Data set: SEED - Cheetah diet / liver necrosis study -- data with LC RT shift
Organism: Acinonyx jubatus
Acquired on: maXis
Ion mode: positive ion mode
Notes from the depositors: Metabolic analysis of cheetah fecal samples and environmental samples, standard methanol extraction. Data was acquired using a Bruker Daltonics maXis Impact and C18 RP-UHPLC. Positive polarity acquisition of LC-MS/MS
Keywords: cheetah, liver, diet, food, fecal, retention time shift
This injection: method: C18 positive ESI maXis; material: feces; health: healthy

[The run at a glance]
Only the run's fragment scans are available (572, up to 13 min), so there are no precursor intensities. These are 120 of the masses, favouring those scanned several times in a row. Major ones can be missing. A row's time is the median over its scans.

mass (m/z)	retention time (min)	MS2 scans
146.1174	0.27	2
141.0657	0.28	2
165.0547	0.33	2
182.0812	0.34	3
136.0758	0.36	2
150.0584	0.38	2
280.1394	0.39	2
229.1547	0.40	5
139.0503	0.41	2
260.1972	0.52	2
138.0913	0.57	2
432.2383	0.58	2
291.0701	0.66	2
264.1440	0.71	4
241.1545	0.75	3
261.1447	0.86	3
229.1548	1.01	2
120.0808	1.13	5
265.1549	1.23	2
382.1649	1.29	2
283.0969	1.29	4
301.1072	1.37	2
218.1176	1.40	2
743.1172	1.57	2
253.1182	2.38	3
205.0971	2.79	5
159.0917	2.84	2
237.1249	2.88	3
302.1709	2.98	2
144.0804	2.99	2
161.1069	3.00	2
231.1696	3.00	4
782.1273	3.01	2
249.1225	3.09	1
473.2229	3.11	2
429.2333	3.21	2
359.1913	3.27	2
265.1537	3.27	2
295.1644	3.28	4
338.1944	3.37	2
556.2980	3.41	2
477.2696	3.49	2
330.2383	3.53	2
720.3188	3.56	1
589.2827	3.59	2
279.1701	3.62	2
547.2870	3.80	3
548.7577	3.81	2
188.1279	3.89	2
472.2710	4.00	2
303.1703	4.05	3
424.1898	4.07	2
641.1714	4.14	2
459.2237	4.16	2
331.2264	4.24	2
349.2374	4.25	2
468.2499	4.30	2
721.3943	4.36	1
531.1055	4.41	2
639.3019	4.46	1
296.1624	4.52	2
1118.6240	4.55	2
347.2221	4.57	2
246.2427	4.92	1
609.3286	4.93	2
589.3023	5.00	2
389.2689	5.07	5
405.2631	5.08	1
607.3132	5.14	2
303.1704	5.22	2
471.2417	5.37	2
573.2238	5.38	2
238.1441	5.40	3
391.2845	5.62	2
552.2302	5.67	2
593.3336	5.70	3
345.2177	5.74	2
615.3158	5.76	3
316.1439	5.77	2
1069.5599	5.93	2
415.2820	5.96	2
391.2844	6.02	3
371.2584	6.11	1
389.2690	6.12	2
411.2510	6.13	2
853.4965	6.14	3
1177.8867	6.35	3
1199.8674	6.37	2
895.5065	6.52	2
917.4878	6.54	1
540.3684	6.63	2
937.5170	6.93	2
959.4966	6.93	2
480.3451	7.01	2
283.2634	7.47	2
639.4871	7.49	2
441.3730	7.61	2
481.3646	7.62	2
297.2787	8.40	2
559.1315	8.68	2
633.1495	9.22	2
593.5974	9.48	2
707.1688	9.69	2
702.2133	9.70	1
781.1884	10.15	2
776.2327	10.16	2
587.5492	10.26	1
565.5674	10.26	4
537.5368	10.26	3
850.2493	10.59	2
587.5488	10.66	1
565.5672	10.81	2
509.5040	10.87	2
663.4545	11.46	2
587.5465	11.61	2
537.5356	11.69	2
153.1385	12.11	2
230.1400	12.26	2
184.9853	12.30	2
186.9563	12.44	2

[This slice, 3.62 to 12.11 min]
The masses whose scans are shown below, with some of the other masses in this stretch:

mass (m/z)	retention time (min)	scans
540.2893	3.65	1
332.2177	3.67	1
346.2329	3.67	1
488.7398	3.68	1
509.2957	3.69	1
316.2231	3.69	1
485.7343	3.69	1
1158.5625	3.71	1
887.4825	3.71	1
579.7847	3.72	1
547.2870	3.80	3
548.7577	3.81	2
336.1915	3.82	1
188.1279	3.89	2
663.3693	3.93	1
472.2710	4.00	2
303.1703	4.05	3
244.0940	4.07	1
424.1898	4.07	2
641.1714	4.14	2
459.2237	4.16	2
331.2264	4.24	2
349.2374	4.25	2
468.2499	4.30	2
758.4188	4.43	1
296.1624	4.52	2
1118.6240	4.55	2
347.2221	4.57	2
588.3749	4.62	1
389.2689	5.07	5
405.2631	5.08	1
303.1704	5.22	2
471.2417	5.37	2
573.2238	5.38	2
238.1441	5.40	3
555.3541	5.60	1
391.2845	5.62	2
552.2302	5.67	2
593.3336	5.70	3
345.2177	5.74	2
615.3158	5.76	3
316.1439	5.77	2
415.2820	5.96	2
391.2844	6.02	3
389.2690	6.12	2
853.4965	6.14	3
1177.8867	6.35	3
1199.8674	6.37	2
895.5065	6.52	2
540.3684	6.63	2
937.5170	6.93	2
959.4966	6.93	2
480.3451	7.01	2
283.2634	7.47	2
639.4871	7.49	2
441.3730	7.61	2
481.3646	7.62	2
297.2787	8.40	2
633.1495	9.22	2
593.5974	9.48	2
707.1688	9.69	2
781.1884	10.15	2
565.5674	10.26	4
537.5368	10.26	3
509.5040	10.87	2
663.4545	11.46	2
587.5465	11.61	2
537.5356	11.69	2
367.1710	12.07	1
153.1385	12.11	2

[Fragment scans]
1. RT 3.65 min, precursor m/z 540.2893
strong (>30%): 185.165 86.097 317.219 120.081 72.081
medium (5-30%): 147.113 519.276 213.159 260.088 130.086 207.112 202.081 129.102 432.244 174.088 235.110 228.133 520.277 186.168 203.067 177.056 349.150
By mass alone: 129.102 C6H13N2O+, 120.081 C8H10N+, 86.097 C5H12N+, 72.081 C4H10N+.

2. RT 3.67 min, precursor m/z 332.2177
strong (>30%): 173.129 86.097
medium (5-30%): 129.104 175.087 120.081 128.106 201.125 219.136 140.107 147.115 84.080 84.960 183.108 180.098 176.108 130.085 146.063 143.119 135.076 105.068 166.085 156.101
Likely formula C15H29N3O5 ([M+H]+, ion C15H30N3O5+).
Candidates for C15H29N3O5 [M+H]+, with the chance of each:
- Ser-Ile-Ile, CCC(C)C(NC(=O)C(NC(=O)C(N)CO)C(C)CC)C(=O)O 0.15
- Ser-Leu-Leu, CC(C)CC(NC(=O)C(CC(C)C)NC(=O)C(N)CO)C(=O)O 0.10
- Leu-Ser-Leu, CC(C)CC(N)C(=O)NC(CO)C(=O)NC(CC(C)C)C(=O)O 0.09
- Ser-Ile-Leu, CCC(C)C(NC(=O)C(N)CO)C(=O)NC(CC(C)C)C(=O)O 0.08
- Ser-Leu-Ile, CCC(C)C(NC(=O)C(CC(C)C)NC(=O)C(N)CO)C(=O)O 0.07
- other 0.51
Fragment ions:
- 219.136 = C12H17N3O+•
- 180.098 = C5H14N3O4+
- 175.087 = C10H11N2O+
- 173.129 = C8H17N2O2+
- 166.085 = C9H12NO2+
- 156.101 = C8H14NO2+
- 140.107 = C8H14NO+
- 135.076 = C4H11N2O3+
- 120.081 = C8H10N+
- 86.097 = C5H12N+
- 84.080 = C5H10N+

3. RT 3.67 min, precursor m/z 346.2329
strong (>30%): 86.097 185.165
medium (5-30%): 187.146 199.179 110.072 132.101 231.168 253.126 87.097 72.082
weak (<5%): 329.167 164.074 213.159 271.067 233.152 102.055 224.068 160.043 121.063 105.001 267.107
Tentatively Thr-Ile-Leu, CCC(C)C(NC(=O)C(N)C(C)O)C(=O)NC(CC(C)C)C(=O)O or a related isomer (C16H31N3O5, [M+H]+).
Fragment ions:
- 213.159 = C11H21N2O2+
- 185.165 = C10H21N2O+
- 132.101 = C6H14NO2+
- 110.072 = C5H8N3+
- 102.055 = C4H8NO2+
- 86.097 = C5H12N+

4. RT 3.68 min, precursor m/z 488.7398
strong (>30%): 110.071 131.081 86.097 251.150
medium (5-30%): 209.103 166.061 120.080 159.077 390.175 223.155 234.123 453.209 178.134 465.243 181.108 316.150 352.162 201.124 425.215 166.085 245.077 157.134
By mass alone: 159.077 C6H11N2O3+, 157.134 C8H17N2O+, 131.081 C5H11N2O2+, 120.080 C8H10N+, 110.071 C5H8N3+, 86.097 C5H12N+.

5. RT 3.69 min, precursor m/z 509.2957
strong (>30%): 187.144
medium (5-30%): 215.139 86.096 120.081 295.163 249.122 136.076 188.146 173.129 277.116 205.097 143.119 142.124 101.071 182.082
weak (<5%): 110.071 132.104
Likely formula C25H40N4O7 ([M+H]+, ion C25H41N4O7+).
Fragment ions:
- 215.139 = C10H19N2O3+
- 205.097 = C11H13N2O2+
- 187.144 = C9H19N2O2+
- 173.129 = C8H17N2O2+
- 136.076 = C8H10NO+
- 120.081 = C8H10N+
- 110.071 = C5H8N3+
- 101.071 = C4H9N2O+
- 86.096 = C5H12N+

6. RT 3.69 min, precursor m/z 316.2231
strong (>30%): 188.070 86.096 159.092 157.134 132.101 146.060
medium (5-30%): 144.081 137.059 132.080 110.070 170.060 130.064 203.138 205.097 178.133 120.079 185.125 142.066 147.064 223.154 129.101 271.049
Likely formula C15H29N3O4 ([M+H]+, ion C15H30N3O4+).
Candidates for C15H29N3O4 [M+H]+, with the chance of each:
- Leu-Ala-Leu, CC(C)CC(N)C(=O)NC(C)C(=O)NC(CC(C)C)C(=O)O 0.13
- Leu-Ala-Ile, CCC(C)C(NC(=O)C(C)NC(=O)C(N)CC(C)C)C(=O)O 0.04
- Ile-Ala-Leu, CCC(C)C(N)C(=O)NC(C)C(=O)NC(CC(C)C)C(=O)O 0.04
- Ile-Ala-Ile, CCC(C)C(N)C(=O)NC(C)C(=O)NC(C(=O)O)C(C)CC 0.03
- other 0.76
Fragment ions:
- 170.060 = C11H8NO+
- 159.092 = C10H11N2+
- 157.134 = C8H17N2O+
- 146.060 = C9H8NO+
- 144.081 = C10H10N+
- 142.066 = C10H8N+
- 137.059 = C8H9O2+
- 132.101 = C6H14NO2+
- 132.080 = C9H10N+
- 130.064 = C9H8N+
- 129.101 = C6H13N2O+
- 86.096 = C5H12N+

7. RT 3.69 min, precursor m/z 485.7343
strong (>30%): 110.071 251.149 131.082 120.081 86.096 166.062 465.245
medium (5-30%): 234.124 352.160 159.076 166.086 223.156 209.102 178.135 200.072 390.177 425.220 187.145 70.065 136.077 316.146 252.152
By mass alone: 159.076 C6H11N2O3+, 131.082 C5H11N2O2+, 120.081 C8H10N+, 110.071 C5H8N3+, 86.096 C5H12N+, 70.065 C4H8N+.

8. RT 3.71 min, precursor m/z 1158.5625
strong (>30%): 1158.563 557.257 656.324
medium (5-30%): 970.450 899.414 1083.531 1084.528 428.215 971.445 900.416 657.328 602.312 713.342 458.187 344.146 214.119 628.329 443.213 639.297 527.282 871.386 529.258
Neutral losses: C2H5NO2 to 1083.531.

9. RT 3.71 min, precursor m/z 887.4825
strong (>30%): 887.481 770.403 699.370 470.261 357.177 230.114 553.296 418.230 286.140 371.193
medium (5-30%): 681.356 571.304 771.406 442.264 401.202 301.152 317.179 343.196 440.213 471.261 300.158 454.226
Tentative composition C38H67N10O14+.
Fragment ions:
- 887.481 = C38H67N10O14+ (precursor)
- 301.152 = C13H17N8O+
- 300.158 = C14H18N7O+

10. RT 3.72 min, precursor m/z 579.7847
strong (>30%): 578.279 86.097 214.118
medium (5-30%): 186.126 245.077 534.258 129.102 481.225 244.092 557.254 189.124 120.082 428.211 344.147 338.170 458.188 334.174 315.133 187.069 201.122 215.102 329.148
By mass alone: 86.097 C5H12N+.

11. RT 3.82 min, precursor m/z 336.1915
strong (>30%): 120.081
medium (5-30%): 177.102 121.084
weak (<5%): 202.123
Likely formula C17H25N3O4 ([M+H]+, ion C17H26N3O4+).
Candidates for C17H25N3O4 [M+H]+, with the chance of each:
- Gly-Phe-Leu, CC(C)CC(NC(=O)C(Cc1ccccc1)NC(=O)CN)C(=O)O 0.20
- Gly-Phe-Ile, CCC(C)C(NC(=O)C(Cc1ccccc1)NC(=O)CN)C(=O)O 0.06
- Phe-Gly-Leu, CC(C)CC(NC(=O)CNC(=O)C(N)Cc1ccccc1)C(=O)O 0.03
- other 0.71
Fragment ions:
- 202.123 = C13H16NO+
- 177.102 = C10H13N2O+
- 120.081 = C8H10N+

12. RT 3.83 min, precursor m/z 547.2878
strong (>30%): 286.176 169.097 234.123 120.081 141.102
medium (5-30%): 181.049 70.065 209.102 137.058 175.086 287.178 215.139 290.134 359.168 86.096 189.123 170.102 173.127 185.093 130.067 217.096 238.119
Likely formula C26H38N6O7 ([M+H]+, ion C26H39N6O7+). Likely class: Polypeptides.
Candidates for C26H38N6O7 [M+H]+, with the chance of each:
- CC(NC(=O)C1CCCN1C(=O)C(Cc1ccccc1)NC(=O)C(N)CC(N)=O)C(=O)NC(C(=O)O)C(C)C (in silico) 0.23
- other 0.77
Fragment ions:
- 359.168 = C13H23N6O6+
- 286.176 = C13H24N3O4+
- 238.119 = C11H16N3O3+
- 234.123 = C12H16N3O2+
- 215.139 = C10H19N2O3+
- 189.123 = C8H17N2O3+
- 185.093 = C8H13N2O3+
- 181.049 = C9H9O4+
- 175.086 = C10H11N2O+
- 169.097 = C8H13N2O2+
- 141.102 = C7H13N2O+
- 137.058 = C6H7N3O+•
- 120.081 = C8H10N+
- 86.096 = C5H12N+
- 70.065 = C4H8N+

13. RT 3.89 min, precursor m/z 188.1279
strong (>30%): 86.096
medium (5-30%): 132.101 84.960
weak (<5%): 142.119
Likely formula C9H17NO3 ([M+H]+, ion C9H18NO3+). Likely class: Carboxylic acids and derivatives.
Candidates for C9H17NO3 [M+H]+, with the chance of each:
- 4-methyl-2-(propanoylamino)pentanoic acid, CCC(=O)NC(CC(C)C)C(=O)O 0.14
- other 0.86
Fragment ions:
- 132.101 = C6H14NO2+
- 86.096 = C5H12N+

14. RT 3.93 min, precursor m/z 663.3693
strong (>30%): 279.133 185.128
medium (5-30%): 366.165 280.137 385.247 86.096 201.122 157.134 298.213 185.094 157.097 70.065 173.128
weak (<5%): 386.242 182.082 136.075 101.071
Likely formula C32H50N6O9 ([M+H]+, ion C32H51N6O9+). Likely class: Polypeptides.
Fragment ions:
- 366.165 = C17H24N3O6+
- 298.213 = C15H28N3O3+
- 279.133 = C14H19N2O4+
- 185.128 = C9H17N2O2+
- 182.082 = C9H12NO3+
- 173.128 = C8H17N2O2+
- 157.134 = C8H17N2O+
- 157.097 = C7H13N2O2+
- 136.075 = C8H10NO+
- 101.071 = C4H9N2O+
- 86.096 = C5H12N+
- 70.065 = C4H8N+

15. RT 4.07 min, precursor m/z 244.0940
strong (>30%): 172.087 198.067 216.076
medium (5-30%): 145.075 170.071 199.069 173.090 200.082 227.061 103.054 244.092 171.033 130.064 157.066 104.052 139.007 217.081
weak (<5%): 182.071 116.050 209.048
By mass alone: 172.087 C10H10N3+, 170.071 C10H8N3+, 103.054 C8H7+.

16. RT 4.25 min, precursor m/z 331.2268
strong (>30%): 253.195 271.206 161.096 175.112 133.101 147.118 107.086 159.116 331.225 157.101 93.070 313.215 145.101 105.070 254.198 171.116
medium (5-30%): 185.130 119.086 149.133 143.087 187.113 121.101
The ion is C21H31O3+.
Fragment ions:
- 331.225 = C21H31O3+ (precursor)
- 271.206 = C19H27O+
- 253.195 = C19H25+
- 187.113 = C13H15O+
- 175.112 = C12H15O+
- 171.116 = C13H15+
- 161.096 = C11H13O+
- 159.116 = C12H15+
- 157.101 = C12H13+
- 149.133 = C11H17+
- 147.118 = C11H15+
- 145.101 = C11H13+
- 133.101 = C10H13+
- 121.101 = C9H13+
- 119.086 = C9H11+
- 107.086 = C8H11+
- 105.070 = C8H9+
- 93.070 = C7H9+

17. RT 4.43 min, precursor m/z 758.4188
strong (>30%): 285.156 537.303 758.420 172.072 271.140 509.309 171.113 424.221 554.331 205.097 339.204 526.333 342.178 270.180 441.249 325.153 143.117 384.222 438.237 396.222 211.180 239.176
Likely formula C36H55N9O9 ([M+H]+, ion C36H56N9O9+). Likely class: Polypeptides.
Fragment ions:
- 758.420 = C36H56N9O9+ (precursor)
- 537.303 = C25H41N6O7+
- 325.153 = C15H17N8O+
- 239.176 = C13H23N2O2+
- 211.180 = C12H23N2O+
- 205.097 = C11H13N2O2+
- 172.072 = C6H10N3O3+
- 171.113 = C8H15N2O2+
- 143.117 = C7H15N2O+

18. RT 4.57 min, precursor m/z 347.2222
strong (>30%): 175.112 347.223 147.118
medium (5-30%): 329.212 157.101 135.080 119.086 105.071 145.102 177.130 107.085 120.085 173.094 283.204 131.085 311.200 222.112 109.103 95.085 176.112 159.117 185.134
The ion is C21H31O4+.
Candidates for C21H30O4 [M+H]+, with the chance of each:
- Corticosterone, CC12CCC(=O)C=C1CCC1C2C(O)CC2(C)C(C(=O)CO)CCC12 0.07
- COC(=O)C1=CCCC2C(C)(CCc3ccoc3)C(C)CC(O)C12C 0.05
- other 0.88
Fragment ions:
- 347.223 = C21H31O4+ (precursor)
- 329.212 = C21H29O3+
- 311.200 = C21H27O2+
- 175.112 = C12H15O+
- 159.117 = C12H15+
- 157.101 = C12H13+
- 147.118 = C11H15+
- 145.102 = C11H13+
- 135.080 = C9H11O+
- 131.085 = C10H11+
- 119.086 = C9H11+
- 107.085 = C8H11+
- 95.085 = C7H11+

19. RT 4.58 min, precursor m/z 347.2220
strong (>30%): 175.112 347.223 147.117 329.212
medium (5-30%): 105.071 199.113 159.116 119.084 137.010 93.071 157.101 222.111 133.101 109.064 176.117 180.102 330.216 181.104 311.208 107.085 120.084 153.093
The ion is C21H31O4+.
Fragment ions:
- 347.223 = C21H31O4+ (precursor)
- 329.212 = C21H29O3+
- 175.112 = C12H15O+
- 159.116 = C12H15+
- 157.101 = C12H13+
- 147.117 = C11H15+
- 133.101 = C10H13+
- 109.064 = C7H9O+
- 107.085 = C8H11+

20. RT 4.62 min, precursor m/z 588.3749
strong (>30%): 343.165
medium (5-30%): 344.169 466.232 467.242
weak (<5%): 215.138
Likely formula C31H49N5O6 ([M+H]+, ion C31H50N5O6+). Likely class: Polypeptides.
Candidates for C31H49N5O6 [M+H]+, with the chance of each:
- CCC(C)C(NC(=O)C(N)Cc1ccccc1)C(=O)NC(C(=O)N1CCCC1C(=O)NC(C(=O)O)C(C)C)C(C)CC (in silico) 0.07
- CC(C)CC(NC(=O)C(N)Cc1ccccc1)C(=O)NC(CC(C)C)C(=O)N1CCCC1C(=O)NC(C(=O)O)C(C)C (in silico) 0.05
- other 0.88
Fragment ions:
- 343.165 = C19H23N2O4+
- 215.138 = C10H19N2O3+

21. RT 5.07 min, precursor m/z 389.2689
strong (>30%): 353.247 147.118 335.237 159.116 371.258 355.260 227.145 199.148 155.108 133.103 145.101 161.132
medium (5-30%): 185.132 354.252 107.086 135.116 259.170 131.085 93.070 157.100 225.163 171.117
The ion is C24H37O4+. Likely class: Steroids and steroid derivatives.
Fragment ions:
- 371.258 = C24H35O3+
- 353.247 = C24H33O2+
- 335.237 = C24H31O+
- 259.170 = C17H23O2+
- 225.163 = C17H21+
- 199.148 = C15H19+
- 185.132 = C14H17+
- 171.117 = C13H15+
- 161.132 = C12H17+
- 159.116 = C12H15+
- 147.118 = C11H15+
- 145.101 = C11H13+
- 135.116 = C10H15+
- 131.085 = C10H11+
- 107.086 = C8H11+
- 93.070 = C7H9+

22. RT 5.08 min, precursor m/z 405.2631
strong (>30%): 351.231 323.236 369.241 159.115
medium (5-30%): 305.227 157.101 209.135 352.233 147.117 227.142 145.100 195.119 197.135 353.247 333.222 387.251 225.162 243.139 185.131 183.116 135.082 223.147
The ion is C24H37O5+. Likely class: Steroids and steroid derivatives.
Candidates for C24H36O5 [M+H]+, with the chance of each:
- 7beta-hydroxy-3,12-dioxo-5beta-cholan-24-oate, CC(CCC(=O)O)C1CCC2C3C(O)CC4CC(=O)CCC4(C)C3CC(=O)C12C 0.21
- 3a-7,12-diketo-cholanic-acid, CC(CCC(=O)O)C1CCC2C3C(=O)CC4CC(O)CCC4(C)C3CC(=O)C12C 0.04
- 3alpha,12alpha-Dihydroxy-6-oxo-5beta-chol-7-en-24-oic Acid, CC(CCC(=O)O)C1CCC2C3=CC(=O)C4CC(O)CCC4(C)C3CC(O)C21C 0.03
- other 0.72
Fragment ions:
- 387.251 = C24H35O4+
- 369.241 = C24H33O3+
- 351.231 = C24H31O2+
- 333.222 = C24H29O+
- 323.236 = C23H31O+
- 305.227 = C23H29+
- 243.139 = C16H19O2+
- 227.142 = C16H19O+
- 157.101 = C12H13+
- 147.117 = C11H15+
- 145.100 = C11H13+

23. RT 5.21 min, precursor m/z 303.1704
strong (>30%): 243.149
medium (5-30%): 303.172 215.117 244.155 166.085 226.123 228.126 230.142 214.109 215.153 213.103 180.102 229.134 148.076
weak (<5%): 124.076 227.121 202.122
The ion is C17H23N2O3+. Likely class: Tetrapyrroles and derivatives.
Fragment ions:
- 303.172 = C17H23N2O3+ (precursor)
- 243.149 = C15H19N2O+
- 229.134 = C14H17N2O+
- 228.126 = C14H16N2O+•
- 226.123 = C15H16NO+
- 213.103 = C13H13N2O+
- 202.122 = C13H16NO+
- 180.102 = C10H14NO2+
- 166.085 = C9H12NO2+
- 148.076 = C9H10NO+
- 124.076 = C7H10NO+

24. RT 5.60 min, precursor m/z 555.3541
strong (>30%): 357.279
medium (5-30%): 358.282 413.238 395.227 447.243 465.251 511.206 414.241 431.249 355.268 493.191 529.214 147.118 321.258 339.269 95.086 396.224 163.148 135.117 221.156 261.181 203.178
Likely formula C30H50O9 ([M+H]+, ion C30H51O9+).
Candidates for C30H50O9 [M+H]+, with the chance of each:
- CC(CCC(=O)O)C1CCC2C3CCC4CC(OC5OC(CO)C(O)C(O)C5O)CCC4(C)C3CC(O)C12C 0.24
- chenodeoxycholic acid-3-O-glucoside, CC(CCC(=O)O)C1CCC2C3C(O)CC4CC(OC5OC(CO)C(O)C(O)C5O)CCC4(C)C3CCC12C 0.16
- CC(CCC(=O)O)C1CCC2C3CC(OC4OC(CO)C(O)C(O)C4O)C4CC(O)CCC4(C)C3CCC12C 0.10
- other 0.50
Fragment ions:
- 395.227 = C18H35O9+
- 357.279 = C24H37O2+
- 163.148 = C12H19+
- 147.118 = C11H15+
- 135.117 = C10H15+
- 95.086 = C7H11+

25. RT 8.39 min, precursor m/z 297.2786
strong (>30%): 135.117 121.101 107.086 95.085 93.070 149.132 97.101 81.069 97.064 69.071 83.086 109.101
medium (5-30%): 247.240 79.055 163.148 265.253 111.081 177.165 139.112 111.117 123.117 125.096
Likely formula C19H36O2 ([M+H]+, ion C19H37O2+).
Fragment ions:
- 265.253 = C18H33O+
- 163.148 = C12H19+
- 149.132 = C11H17+
- 139.112 = C9H15O+
- 135.117 = C10H15+
- 125.096 = C8H13O+
- 123.117 = C9H15+
- 121.101 = C9H13+
- 111.117 = C8H15+
- 111.081 = C7H11O+
- 109.101 = C8H13+
- 107.086 = C8H11+
- 97.101 = C7H13+
- 97.064 = C6H9O+
- 95.085 = C7H11+
- 93.070 = C7H9+
- 83.086 = C6H11+
- 81.069 = C6H9+
- 79.055 = C6H7+

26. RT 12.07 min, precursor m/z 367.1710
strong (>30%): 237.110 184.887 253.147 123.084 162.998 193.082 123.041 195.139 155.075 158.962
Tentative composition C17H28NaO7+. This scan alone may not settle the call. Some main peaks are unassigned, so the spectrum may be mixed.

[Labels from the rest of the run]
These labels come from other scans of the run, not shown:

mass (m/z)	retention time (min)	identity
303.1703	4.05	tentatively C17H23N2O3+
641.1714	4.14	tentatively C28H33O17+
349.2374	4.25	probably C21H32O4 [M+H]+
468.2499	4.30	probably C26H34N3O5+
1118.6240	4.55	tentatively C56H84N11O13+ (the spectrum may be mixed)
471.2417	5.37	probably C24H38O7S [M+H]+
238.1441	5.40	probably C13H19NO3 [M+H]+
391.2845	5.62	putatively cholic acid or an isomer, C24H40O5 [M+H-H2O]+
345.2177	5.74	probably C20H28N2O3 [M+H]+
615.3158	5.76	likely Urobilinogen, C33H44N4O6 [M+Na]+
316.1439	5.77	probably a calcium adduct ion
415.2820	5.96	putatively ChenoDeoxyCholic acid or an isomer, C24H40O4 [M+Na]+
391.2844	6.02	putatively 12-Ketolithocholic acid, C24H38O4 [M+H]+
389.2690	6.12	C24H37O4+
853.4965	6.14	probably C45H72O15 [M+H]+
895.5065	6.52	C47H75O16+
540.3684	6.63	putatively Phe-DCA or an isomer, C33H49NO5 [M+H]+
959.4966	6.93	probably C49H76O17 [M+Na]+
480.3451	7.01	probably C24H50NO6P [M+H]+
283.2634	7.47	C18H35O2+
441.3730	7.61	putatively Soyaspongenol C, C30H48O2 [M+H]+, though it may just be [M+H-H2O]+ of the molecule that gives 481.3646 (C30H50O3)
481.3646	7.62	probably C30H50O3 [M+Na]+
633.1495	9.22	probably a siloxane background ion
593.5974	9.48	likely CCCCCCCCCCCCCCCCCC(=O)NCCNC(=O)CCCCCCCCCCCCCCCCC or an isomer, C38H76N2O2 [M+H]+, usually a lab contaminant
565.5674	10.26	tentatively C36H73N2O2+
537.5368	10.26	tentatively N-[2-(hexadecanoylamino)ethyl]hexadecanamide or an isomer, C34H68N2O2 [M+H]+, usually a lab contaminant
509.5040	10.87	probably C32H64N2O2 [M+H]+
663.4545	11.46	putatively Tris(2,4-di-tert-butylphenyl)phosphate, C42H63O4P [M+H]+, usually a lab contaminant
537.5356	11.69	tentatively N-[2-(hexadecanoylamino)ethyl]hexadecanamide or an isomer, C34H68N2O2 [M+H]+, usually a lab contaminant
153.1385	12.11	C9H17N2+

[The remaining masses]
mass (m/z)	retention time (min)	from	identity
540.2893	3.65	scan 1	unknown
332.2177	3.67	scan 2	probably C15H29N3O5 [M+H]+
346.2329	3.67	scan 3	tentatively Thr-Ile-Leu or an isomer, C16H31N3O5 [M+H]+
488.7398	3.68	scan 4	unknown
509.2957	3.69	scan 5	probably C25H40N4O7 [M+H]+
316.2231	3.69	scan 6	probably C15H29N3O4 [M+H]+
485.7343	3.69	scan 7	unknown
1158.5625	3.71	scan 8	unknown
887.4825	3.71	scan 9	tentatively C38H67N10O14+
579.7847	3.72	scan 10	unknown
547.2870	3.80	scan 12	probably C26H38N6O7 [M+H]+
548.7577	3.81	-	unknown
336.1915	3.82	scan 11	probably C17H25N3O4 [M+H]+
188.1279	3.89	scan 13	probably C9H17NO3 [M+H]+
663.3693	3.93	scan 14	probably C32H50N6O9 [M+H]+
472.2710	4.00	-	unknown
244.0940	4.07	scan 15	unknown
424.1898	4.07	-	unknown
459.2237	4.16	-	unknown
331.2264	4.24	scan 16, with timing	probably [M+H-H2O]+ of the molecule that gives 349.2374 (C21H32O4)
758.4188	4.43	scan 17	probably C36H55N9O9 [M+H]+
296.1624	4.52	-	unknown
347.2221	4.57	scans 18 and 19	C21H31O4+
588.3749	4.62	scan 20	probably C31H49N5O6 [M+H]+
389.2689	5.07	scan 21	C24H37O4+
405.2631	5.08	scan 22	C24H37O5+
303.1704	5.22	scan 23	C17H23N2O3+
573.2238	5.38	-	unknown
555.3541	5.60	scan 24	probably C30H50O9 [M+H]+
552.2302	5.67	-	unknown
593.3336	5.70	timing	probably [M+H]+ of the molecule that gives 615.3158 (likely Urobilinogen)
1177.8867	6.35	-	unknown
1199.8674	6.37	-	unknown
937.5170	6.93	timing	probably [M+H]+ of the molecule that gives 959.4966 (C49H76O17)
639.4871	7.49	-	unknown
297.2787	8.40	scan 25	probably C19H36O2 [M+H]+
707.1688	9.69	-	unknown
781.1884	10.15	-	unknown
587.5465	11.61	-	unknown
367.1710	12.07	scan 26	tentatively C17H28NaO7+ (the spectrum may be mixed)

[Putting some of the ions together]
- At 4.25 min, 2 masses probably come from one molecule, C21H32O4: 349.2374 [M+H]+ and 331.2264 [M+H-H2O]+.
- At 5.76 min, 2 masses probably come from one molecule, likely Urobilinogen (C33H44N4O6): 615.3158 [M+Na]+ and 593.3336 [M+H]+.
- At 6.93 min, 2 masses probably come from one molecule, C49H76O17: 959.4966 [M+Na]+ and 937.5170 [M+H]+.